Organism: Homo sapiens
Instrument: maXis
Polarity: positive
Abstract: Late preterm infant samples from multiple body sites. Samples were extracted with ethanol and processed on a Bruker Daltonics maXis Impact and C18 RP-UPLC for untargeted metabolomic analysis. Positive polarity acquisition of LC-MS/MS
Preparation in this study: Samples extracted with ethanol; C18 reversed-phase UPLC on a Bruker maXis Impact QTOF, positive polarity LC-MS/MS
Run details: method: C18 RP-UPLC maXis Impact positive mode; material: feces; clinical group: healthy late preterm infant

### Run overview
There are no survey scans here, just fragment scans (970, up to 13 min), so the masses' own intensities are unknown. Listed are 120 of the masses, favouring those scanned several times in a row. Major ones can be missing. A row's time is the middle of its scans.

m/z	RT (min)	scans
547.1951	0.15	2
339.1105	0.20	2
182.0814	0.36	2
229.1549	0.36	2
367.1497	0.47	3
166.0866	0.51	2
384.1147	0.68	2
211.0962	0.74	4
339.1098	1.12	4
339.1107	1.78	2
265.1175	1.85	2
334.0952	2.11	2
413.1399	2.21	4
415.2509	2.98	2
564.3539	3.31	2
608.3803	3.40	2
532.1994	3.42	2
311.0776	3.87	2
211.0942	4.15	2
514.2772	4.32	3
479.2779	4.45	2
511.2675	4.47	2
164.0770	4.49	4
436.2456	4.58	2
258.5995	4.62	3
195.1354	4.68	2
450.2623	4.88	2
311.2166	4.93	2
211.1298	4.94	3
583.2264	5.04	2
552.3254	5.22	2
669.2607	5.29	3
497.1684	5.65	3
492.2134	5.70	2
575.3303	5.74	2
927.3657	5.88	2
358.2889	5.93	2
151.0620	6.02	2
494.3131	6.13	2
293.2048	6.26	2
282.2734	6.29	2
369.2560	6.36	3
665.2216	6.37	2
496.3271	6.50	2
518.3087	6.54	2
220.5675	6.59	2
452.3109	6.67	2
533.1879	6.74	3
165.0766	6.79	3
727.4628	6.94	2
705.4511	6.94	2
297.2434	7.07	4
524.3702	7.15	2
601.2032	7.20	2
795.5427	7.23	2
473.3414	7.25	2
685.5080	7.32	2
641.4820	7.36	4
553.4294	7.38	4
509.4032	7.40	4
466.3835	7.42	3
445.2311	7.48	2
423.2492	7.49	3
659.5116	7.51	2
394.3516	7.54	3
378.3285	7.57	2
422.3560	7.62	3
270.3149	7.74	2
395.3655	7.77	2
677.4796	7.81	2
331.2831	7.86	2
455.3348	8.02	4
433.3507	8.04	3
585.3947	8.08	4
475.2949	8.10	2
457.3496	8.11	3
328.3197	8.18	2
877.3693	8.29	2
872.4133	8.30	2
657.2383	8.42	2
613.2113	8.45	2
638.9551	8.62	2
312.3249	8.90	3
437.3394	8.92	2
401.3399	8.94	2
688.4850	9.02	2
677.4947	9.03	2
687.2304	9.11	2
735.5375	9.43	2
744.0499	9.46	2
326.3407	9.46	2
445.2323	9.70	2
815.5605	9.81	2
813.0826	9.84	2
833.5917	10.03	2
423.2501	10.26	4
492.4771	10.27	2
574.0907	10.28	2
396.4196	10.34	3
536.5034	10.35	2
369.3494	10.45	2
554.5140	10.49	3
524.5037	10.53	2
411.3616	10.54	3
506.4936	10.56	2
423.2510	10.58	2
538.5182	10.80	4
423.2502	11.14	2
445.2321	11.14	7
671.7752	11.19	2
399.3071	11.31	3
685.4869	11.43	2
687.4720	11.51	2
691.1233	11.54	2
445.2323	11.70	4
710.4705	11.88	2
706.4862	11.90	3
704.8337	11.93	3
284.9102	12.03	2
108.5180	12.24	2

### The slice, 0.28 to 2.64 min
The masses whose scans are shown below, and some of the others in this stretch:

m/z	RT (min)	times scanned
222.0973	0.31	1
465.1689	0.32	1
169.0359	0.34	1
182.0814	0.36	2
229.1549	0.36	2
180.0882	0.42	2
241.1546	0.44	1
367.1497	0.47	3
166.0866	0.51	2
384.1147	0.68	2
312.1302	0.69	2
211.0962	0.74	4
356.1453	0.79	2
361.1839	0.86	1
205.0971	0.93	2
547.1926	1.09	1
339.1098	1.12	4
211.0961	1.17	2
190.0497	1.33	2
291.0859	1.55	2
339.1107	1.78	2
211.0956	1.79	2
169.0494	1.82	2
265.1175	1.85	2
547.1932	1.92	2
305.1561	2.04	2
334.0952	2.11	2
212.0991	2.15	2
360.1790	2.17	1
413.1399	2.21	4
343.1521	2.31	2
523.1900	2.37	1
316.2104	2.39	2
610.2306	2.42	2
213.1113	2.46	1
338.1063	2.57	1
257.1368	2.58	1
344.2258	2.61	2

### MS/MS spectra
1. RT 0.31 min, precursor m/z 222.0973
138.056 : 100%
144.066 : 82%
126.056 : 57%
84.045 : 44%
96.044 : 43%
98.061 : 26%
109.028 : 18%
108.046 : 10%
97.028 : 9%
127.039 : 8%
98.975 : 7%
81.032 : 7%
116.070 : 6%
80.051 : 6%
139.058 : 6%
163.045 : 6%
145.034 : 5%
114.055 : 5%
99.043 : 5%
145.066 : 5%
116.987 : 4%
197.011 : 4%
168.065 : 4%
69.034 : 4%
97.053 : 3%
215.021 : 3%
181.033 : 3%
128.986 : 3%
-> Ion C8H16NO6+, likely [M+H]+ of C8H15NO6; structure open. Confidence 0.98.
Ranked candidates for C8H15NO6 [M+H]+:
N-acetylglucosamine, CC(=O)NC1C(O)OC(CO)C(O)C1O 0.37
N-Acetyl-D-Mannosamine, CC(=O)NC(C=O)C(O)C(O)C(O)CO 0.11
CC(=O)NC(C(=O)C(O)CO)C(O)CO 0.04
not listed 0.48
Peaks:
80.051: C5H6N+
81.032: C5H5O+
84.045: C4H6NO+
96.044: C5H6NO+
97.028: C5H5O2+
98.061: C5H8NO+
99.043: C5H7O2+
108.046: C6H6NO+
109.028: C6H5O2+
114.055: C5H8NO2+
116.070: C5H10NO2+
126.056: C6H8NO2+
127.039: C6H7O3+
138.056: C7H8NO2+
144.066: C6H10NO3+ (C2H6O3 lost)
168.065: C8H10NO3+ (3 H2O lost)

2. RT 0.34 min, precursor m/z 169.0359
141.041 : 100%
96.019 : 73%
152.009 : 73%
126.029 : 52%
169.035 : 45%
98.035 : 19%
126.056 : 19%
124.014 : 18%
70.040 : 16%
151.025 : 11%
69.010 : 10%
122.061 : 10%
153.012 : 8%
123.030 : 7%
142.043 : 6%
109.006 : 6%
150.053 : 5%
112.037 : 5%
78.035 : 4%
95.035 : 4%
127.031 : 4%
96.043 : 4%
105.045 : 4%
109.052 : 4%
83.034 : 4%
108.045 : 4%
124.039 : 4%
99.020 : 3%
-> Tentative: Uric acid (C5H4N4O3, [M+H]+), O=c1[nH]c(=O)c2[nH]c(=O)[nH]c2[nH]1, or a close isomer.
Peaks:
69.010: C2HN2O+
96.019: C3H2N3O+ (C2H3NO2 lost)
98.035: C3H4N3O+ (C2HNO2 lost)
99.020: C3H3N2O2+ (C2H2N2O lost)
123.030: C4H3N4O+ (CH2O2 lost)
124.014: C4H2N3O2+ (CH3NO lost)
126.029: C4H4N3O2+ (HNCO lost)
141.041: C4H5N4O2+ (CO lost)
151.025: C5H3N4O2+ (H2O lost)
169.035: precursor

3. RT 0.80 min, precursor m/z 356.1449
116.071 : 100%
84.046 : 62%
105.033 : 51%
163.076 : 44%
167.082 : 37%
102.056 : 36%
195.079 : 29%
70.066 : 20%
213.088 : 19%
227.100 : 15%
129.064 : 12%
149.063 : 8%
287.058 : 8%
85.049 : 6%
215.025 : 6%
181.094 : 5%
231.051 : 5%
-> Composition C15H22N3O7+; not identified further. Confidence 0.99.
Ranked candidates:
Glu-Glu-Pro, NC(CCC(=O)O)C(=O)NC(CCC(=O)O)C(=O)N1CCCC1C(=O)O as [M+H-H2O]+ 0.19
O=C(O)CCC(NC(=O)C1CCC(=O)N1)C(=O)N1CCCC1C(=O)O as [M+H]+ (in silico) 0.15
not listed 0.66
Peaks:
70.066: C4H8N+
84.046: C4H6NO+
102.056: C4H8NO2+
105.033: C7H5O+
116.071: C5H10NO2+
129.064: C5H9N2O2+
163.076: C10H11O2+
167.082: C8H11N2O2+
195.079: C14H11O+
213.088: C9H13N2O4+
227.100: C10H15N2O4+
231.051: C9H11O7+

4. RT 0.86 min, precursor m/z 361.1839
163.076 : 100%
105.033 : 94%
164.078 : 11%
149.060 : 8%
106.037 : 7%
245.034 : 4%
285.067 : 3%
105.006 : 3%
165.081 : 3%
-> Composition C20H26NO5+; not identified further. The selected precursor is its M+1 isotope peak. Confidence 0.95.

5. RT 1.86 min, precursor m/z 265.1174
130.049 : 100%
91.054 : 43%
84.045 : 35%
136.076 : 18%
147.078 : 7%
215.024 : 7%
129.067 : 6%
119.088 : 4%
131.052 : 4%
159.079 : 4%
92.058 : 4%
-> [M+H]+, C13H16N2O4, c1(CC(=O)NC(CCC(N)=O)C(=O)O)ccccc1, Phenylacetylglutamine [level 2] Regioisomers cannot be ruled out by MS2.
Peaks:
84.045: C4H6NO+
91.054: C7H7+ benzyl/tropylium
129.067: C5H9N2O2+
130.049: C5H8NO3+ from *C(CCC(N)=O)C(=O)O
136.076: C8H10NO+ from *NC(=O)Cc1ccccc1
147.078: C5H11N2O3+ from *NC(CCC(N)=O)C(=O)O

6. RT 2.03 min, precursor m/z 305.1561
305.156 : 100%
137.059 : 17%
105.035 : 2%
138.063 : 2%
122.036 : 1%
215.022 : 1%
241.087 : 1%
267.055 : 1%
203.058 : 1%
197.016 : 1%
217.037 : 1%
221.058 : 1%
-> [M+Na]+ of C12H26O7, probably Hexaethylene glycol, OCCOCCOCCOCCOCCOCCO. Another ion of the same compound would help confirm this. Confidence 0.78.
Peaks:
105.035: C7H5O+
137.059: C8H9O2+
305.156: precursor

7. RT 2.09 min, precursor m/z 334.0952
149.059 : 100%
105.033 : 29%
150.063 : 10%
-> Unknown.

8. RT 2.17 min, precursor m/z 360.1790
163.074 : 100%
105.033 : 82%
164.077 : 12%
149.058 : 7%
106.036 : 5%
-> Tentatively Di(propylene glycol) dibenzoate, CC(COCC(C)OC(=O)c1ccccc1)OC(=O)c1ccccc1 (C20H22O5, [M+NH4]+). Confidence 0.63. Likely class: Benzene and substituted derivatives.
Ranked candidates for C20H22O5 [M+NH4]+:
Di(propylene glycol) dibenzoate, CC(COCC(C)OC(=O)c1ccccc1)OC(=O)c1ccccc1 0.63
2-(2-benzoyloxypropoxy)propyl benzoate, CC(COC(=O)c1ccccc1)OCC(C)OC(=O)c1ccccc1 0.14
2-(1-benzoyloxypropan-2-yloxy)propyl benzoate, CC(COC(=O)c1ccccc1)OC(C)COC(=O)c1ccccc1 0.06
3-(3-benzoyloxypropoxy)propyl benzoate, O=C(OCCCOCCCOC(=O)c1ccccc1)c1ccccc1 0.04
not listed 0.13
Peaks:
105.033: C7H5O+
149.058: C9H9O2+
163.074: C10H11O2+

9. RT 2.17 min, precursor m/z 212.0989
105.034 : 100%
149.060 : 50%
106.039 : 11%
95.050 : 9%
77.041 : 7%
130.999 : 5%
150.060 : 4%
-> [M+H]+ of C11H14O4, probably 2-(2-Hydroxyethoxy)ethyl benzoate, O=C(OCCOCCO)c1ccccc1. The selected precursor is its M+1 isotope peak. Confidence 0.71.

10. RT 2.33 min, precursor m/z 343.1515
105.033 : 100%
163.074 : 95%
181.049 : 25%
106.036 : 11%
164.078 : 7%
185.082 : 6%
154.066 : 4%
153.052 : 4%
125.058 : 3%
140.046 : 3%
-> Tentatively Di(propylene glycol) dibenzoate, CC(COCC(C)OC(=O)c1ccccc1)OC(=O)c1ccccc1 (C20H22O5, [M+H]+). Confidence 0.59. Likely class: Benzene and substituted derivatives.
Ranked candidates for C20H22O5 [M+H]+:
Di(propylene glycol) dibenzoate, CC(COCC(C)OC(=O)c1ccccc1)OC(=O)c1ccccc1 0.59
2-(2-benzoyloxypropoxy)propyl benzoate, CC(COC(=O)c1ccccc1)OCC(C)OC(=O)c1ccccc1 0.11
3-(3-benzoyloxypropoxy)propyl benzoate, O=C(OCCCOCCCOC(=O)c1ccccc1)c1ccccc1 0.10
2-(1-benzoyloxypropan-2-yloxy)propyl benzoate, CC(COC(=O)c1ccccc1)OC(C)COC(=O)c1ccccc1 0.09
not listed 0.11
Peaks:
105.033: C7H5O+
163.074: C10H11O2+
181.049: C9H9O4+
185.082: C9H13O4+

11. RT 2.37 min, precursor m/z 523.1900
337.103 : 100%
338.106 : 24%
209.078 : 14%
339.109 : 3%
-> Tentative formulas, best first: C24H31N2O11+ 0.10.

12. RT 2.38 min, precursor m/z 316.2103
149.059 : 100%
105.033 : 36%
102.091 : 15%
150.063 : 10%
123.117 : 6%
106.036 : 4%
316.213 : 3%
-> Ion C16H30NO5+, likely [M+H]+ of C16H29NO5; structure open. This scan alone may not settle the call. Confidence 0.84.
Ranked candidates for C16H29NO5 [M+H]+:
COC(=O)CCC(=O)OCCN1C(C)(C)CC(O)CC1(C)C 0.09
CC1(C)CC(OC(=O)CCCC(=O)O)CC(C)(C)N1CCO (in silico) 0.03
not listed 0.88
Peaks:
102.091: C5H12NO+
105.033: C7H5O+
123.117: C9H15+
149.059: C9H9O2+
316.213: precursor

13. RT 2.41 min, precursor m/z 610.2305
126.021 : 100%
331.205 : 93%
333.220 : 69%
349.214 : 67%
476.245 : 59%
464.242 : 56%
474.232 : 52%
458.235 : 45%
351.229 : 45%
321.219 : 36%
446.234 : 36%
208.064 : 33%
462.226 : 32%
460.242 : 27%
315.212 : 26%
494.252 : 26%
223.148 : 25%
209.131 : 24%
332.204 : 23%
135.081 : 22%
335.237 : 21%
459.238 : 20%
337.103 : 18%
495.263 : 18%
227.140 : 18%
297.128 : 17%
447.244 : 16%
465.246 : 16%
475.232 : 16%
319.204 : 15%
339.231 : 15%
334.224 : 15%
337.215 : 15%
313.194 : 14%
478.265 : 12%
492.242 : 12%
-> Tentative formulas, best first: C29H40NO11S+ 0.15.

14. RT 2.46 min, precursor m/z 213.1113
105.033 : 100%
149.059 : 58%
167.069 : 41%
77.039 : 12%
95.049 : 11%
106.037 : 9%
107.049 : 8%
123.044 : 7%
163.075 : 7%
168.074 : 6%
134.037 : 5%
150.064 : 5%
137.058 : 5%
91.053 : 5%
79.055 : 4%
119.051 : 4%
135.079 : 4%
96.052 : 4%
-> Ion C11H17O4+, likely [M+H]+ of C11H16O4; structure open. Confidence 0.85.
Ranked candidates for C11H16O4 [M+H]+:
4-(3-hydroxypropyl)-2,6-dimethoxyphenol, COc1cc(CCCO)cc(OC)c1O 0.11
2-[2-hydroxyethoxy(phenyl)methoxy]ethanol, OCCOC(OCCO)c1ccccc1 0.04
not listed 0.85
Peaks:
77.039: C6H5+
79.055: C6H7+
91.053: C7H7+
95.049: C6H7O+
105.033: C7H5O+
107.049: C7H7O+
123.044: C7H7O2+ (C4H10O2 lost)
137.058: C8H9O2+ (C3H8O2 lost)
149.059: C9H9O2+
163.075: C10H11O2+
167.069: C9H11O3+ (C2H6O lost)

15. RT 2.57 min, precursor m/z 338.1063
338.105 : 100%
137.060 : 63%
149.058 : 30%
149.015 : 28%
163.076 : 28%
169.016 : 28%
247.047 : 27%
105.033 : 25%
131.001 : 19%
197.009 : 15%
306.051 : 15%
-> Tentatively Diethylene glycol dibenzoate, O=C(OCCOCCOC(=O)c1ccccc1)c1ccccc1 (C18H18O5, [M+Na]+). The selected precursor is its M+1 isotope peak. Confidence 0.54.

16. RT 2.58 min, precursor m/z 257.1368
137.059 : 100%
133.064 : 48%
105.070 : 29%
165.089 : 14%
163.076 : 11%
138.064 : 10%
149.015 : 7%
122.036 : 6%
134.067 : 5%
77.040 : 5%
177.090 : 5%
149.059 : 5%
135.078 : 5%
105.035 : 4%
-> Tentatively 2-[4-(3-Hydroxypropyl)-2-methoxyphenoxy]-1,3-propanediol, COc1cc(CCCO)ccc1OC(CO)CO (C13H20O5, [M+H]+). Confidence 0.62.
Ranked candidates for C13H20O5 [M+H]+:
2-[4-(3-Hydroxypropyl)-2-methoxyphenoxy]-1,3-propanediol, COc1cc(CCCO)ccc1OC(CO)CO 0.62
not listed 0.38
Peaks:
105.035: C7H5O+
105.070: C8H9+
133.064: C9H9O+
137.059: C8H9O2+
163.076: C10H11O2+
177.090: C11H13O2+

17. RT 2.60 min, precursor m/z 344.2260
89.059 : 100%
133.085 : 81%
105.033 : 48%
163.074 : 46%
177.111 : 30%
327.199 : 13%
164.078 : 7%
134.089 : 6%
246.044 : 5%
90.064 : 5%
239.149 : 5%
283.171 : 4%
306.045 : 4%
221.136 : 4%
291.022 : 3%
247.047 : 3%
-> [M+NH4]+ of C14H30O8, probably heptaethylene glycol, OCCOCCOCCOCCOCCOCCOCCO. Confidence 0.87.
Ranked candidates for C14H30O8 [M+NH4]+:
heptaethylene glycol, OCCOCCOCCOCCOCCOCCOCCO 0.87
not listed 0.13
Peaks:
89.059: C4H9O2+ from *CCOCCO
105.033: C7H5O+
133.085: C6H13O3+ from *CCOCCOCCO
163.074: C10H11O2+
177.111: C8H17O4+ from *CCOCCOCCOCCO
239.149: C10H23O6+ from *OCCOCCOCCOCCOCCO
327.199: C14H31O8+ (NH3 lost)

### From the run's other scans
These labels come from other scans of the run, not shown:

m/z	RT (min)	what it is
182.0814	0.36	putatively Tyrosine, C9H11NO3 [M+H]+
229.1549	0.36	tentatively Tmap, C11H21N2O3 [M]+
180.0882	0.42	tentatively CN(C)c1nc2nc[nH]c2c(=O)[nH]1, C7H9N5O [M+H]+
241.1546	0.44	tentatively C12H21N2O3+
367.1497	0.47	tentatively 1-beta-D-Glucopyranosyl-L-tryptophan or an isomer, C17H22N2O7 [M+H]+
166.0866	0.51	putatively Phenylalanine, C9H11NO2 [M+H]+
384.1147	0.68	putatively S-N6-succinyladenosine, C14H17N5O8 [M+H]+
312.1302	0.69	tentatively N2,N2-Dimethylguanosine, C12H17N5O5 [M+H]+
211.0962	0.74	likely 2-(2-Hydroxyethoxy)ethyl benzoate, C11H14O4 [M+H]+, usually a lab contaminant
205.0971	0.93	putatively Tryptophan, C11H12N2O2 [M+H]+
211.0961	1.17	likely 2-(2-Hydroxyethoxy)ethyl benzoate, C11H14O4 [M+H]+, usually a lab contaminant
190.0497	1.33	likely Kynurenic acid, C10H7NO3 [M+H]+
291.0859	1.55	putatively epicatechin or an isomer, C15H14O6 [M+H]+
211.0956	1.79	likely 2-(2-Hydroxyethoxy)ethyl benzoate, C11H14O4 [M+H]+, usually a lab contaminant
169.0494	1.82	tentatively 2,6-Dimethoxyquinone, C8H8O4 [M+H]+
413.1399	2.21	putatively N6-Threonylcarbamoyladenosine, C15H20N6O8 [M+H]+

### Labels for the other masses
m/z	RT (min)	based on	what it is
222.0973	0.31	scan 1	probably C8H15NO6 [M+H]+
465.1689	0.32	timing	probably [2M+Na]+ of the molecule that gives 222.0973 (C8H15NO6)
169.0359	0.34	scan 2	tentatively Uric acid or an isomer, C5H4N4O3 [M+H]+
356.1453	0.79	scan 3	C15H22N3O7+
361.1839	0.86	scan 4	perhaps an isotope peak of C20H26NO5+
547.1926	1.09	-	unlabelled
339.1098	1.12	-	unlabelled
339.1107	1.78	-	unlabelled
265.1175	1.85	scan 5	putatively Phenylacetylglutamine, C13H16N2O4 [M+H]+
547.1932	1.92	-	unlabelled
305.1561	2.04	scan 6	likely Hexaethylene glycol, C12H26O7 [M+Na]+, usually a lab contaminant
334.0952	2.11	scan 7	unlabelled
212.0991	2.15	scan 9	perhaps an isotope peak of C11H15O4+
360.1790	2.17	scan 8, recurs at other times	tentatively Di(propylene glycol) dibenzoate, C20H22O5 [M+NH4]+, usually a lab contaminant (perhaps background, or a peak's tail)
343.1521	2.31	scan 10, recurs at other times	tentatively Di(propylene glycol) dibenzoate, C20H22O5 [M+H]+, usually a lab contaminant (perhaps background, or a peak's tail)
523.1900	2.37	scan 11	unlabelled
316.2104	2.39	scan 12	probably C16H29NO5 [M+H]+
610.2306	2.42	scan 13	unlabelled
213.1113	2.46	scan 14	probably C11H16O4 [M+H]+
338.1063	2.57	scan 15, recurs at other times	perhaps an isotope peak of C18H18NaO5+ (perhaps background, or a peak's tail)
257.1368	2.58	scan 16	tentatively 2-[4-(3-Hydroxypropyl)-2-methoxyphenoxy]-1,3-propanediol, C13H20O5 [M+H]+
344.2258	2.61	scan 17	likely heptaethylene glycol, C14H30O8 [M+NH4]+, usually a lab contaminant

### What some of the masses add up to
- At 0.31 min, 2 masses probably come from one molecule, C8H15NO6: 222.0973 [M+H]+ and 465.1689 [2M+Na]+.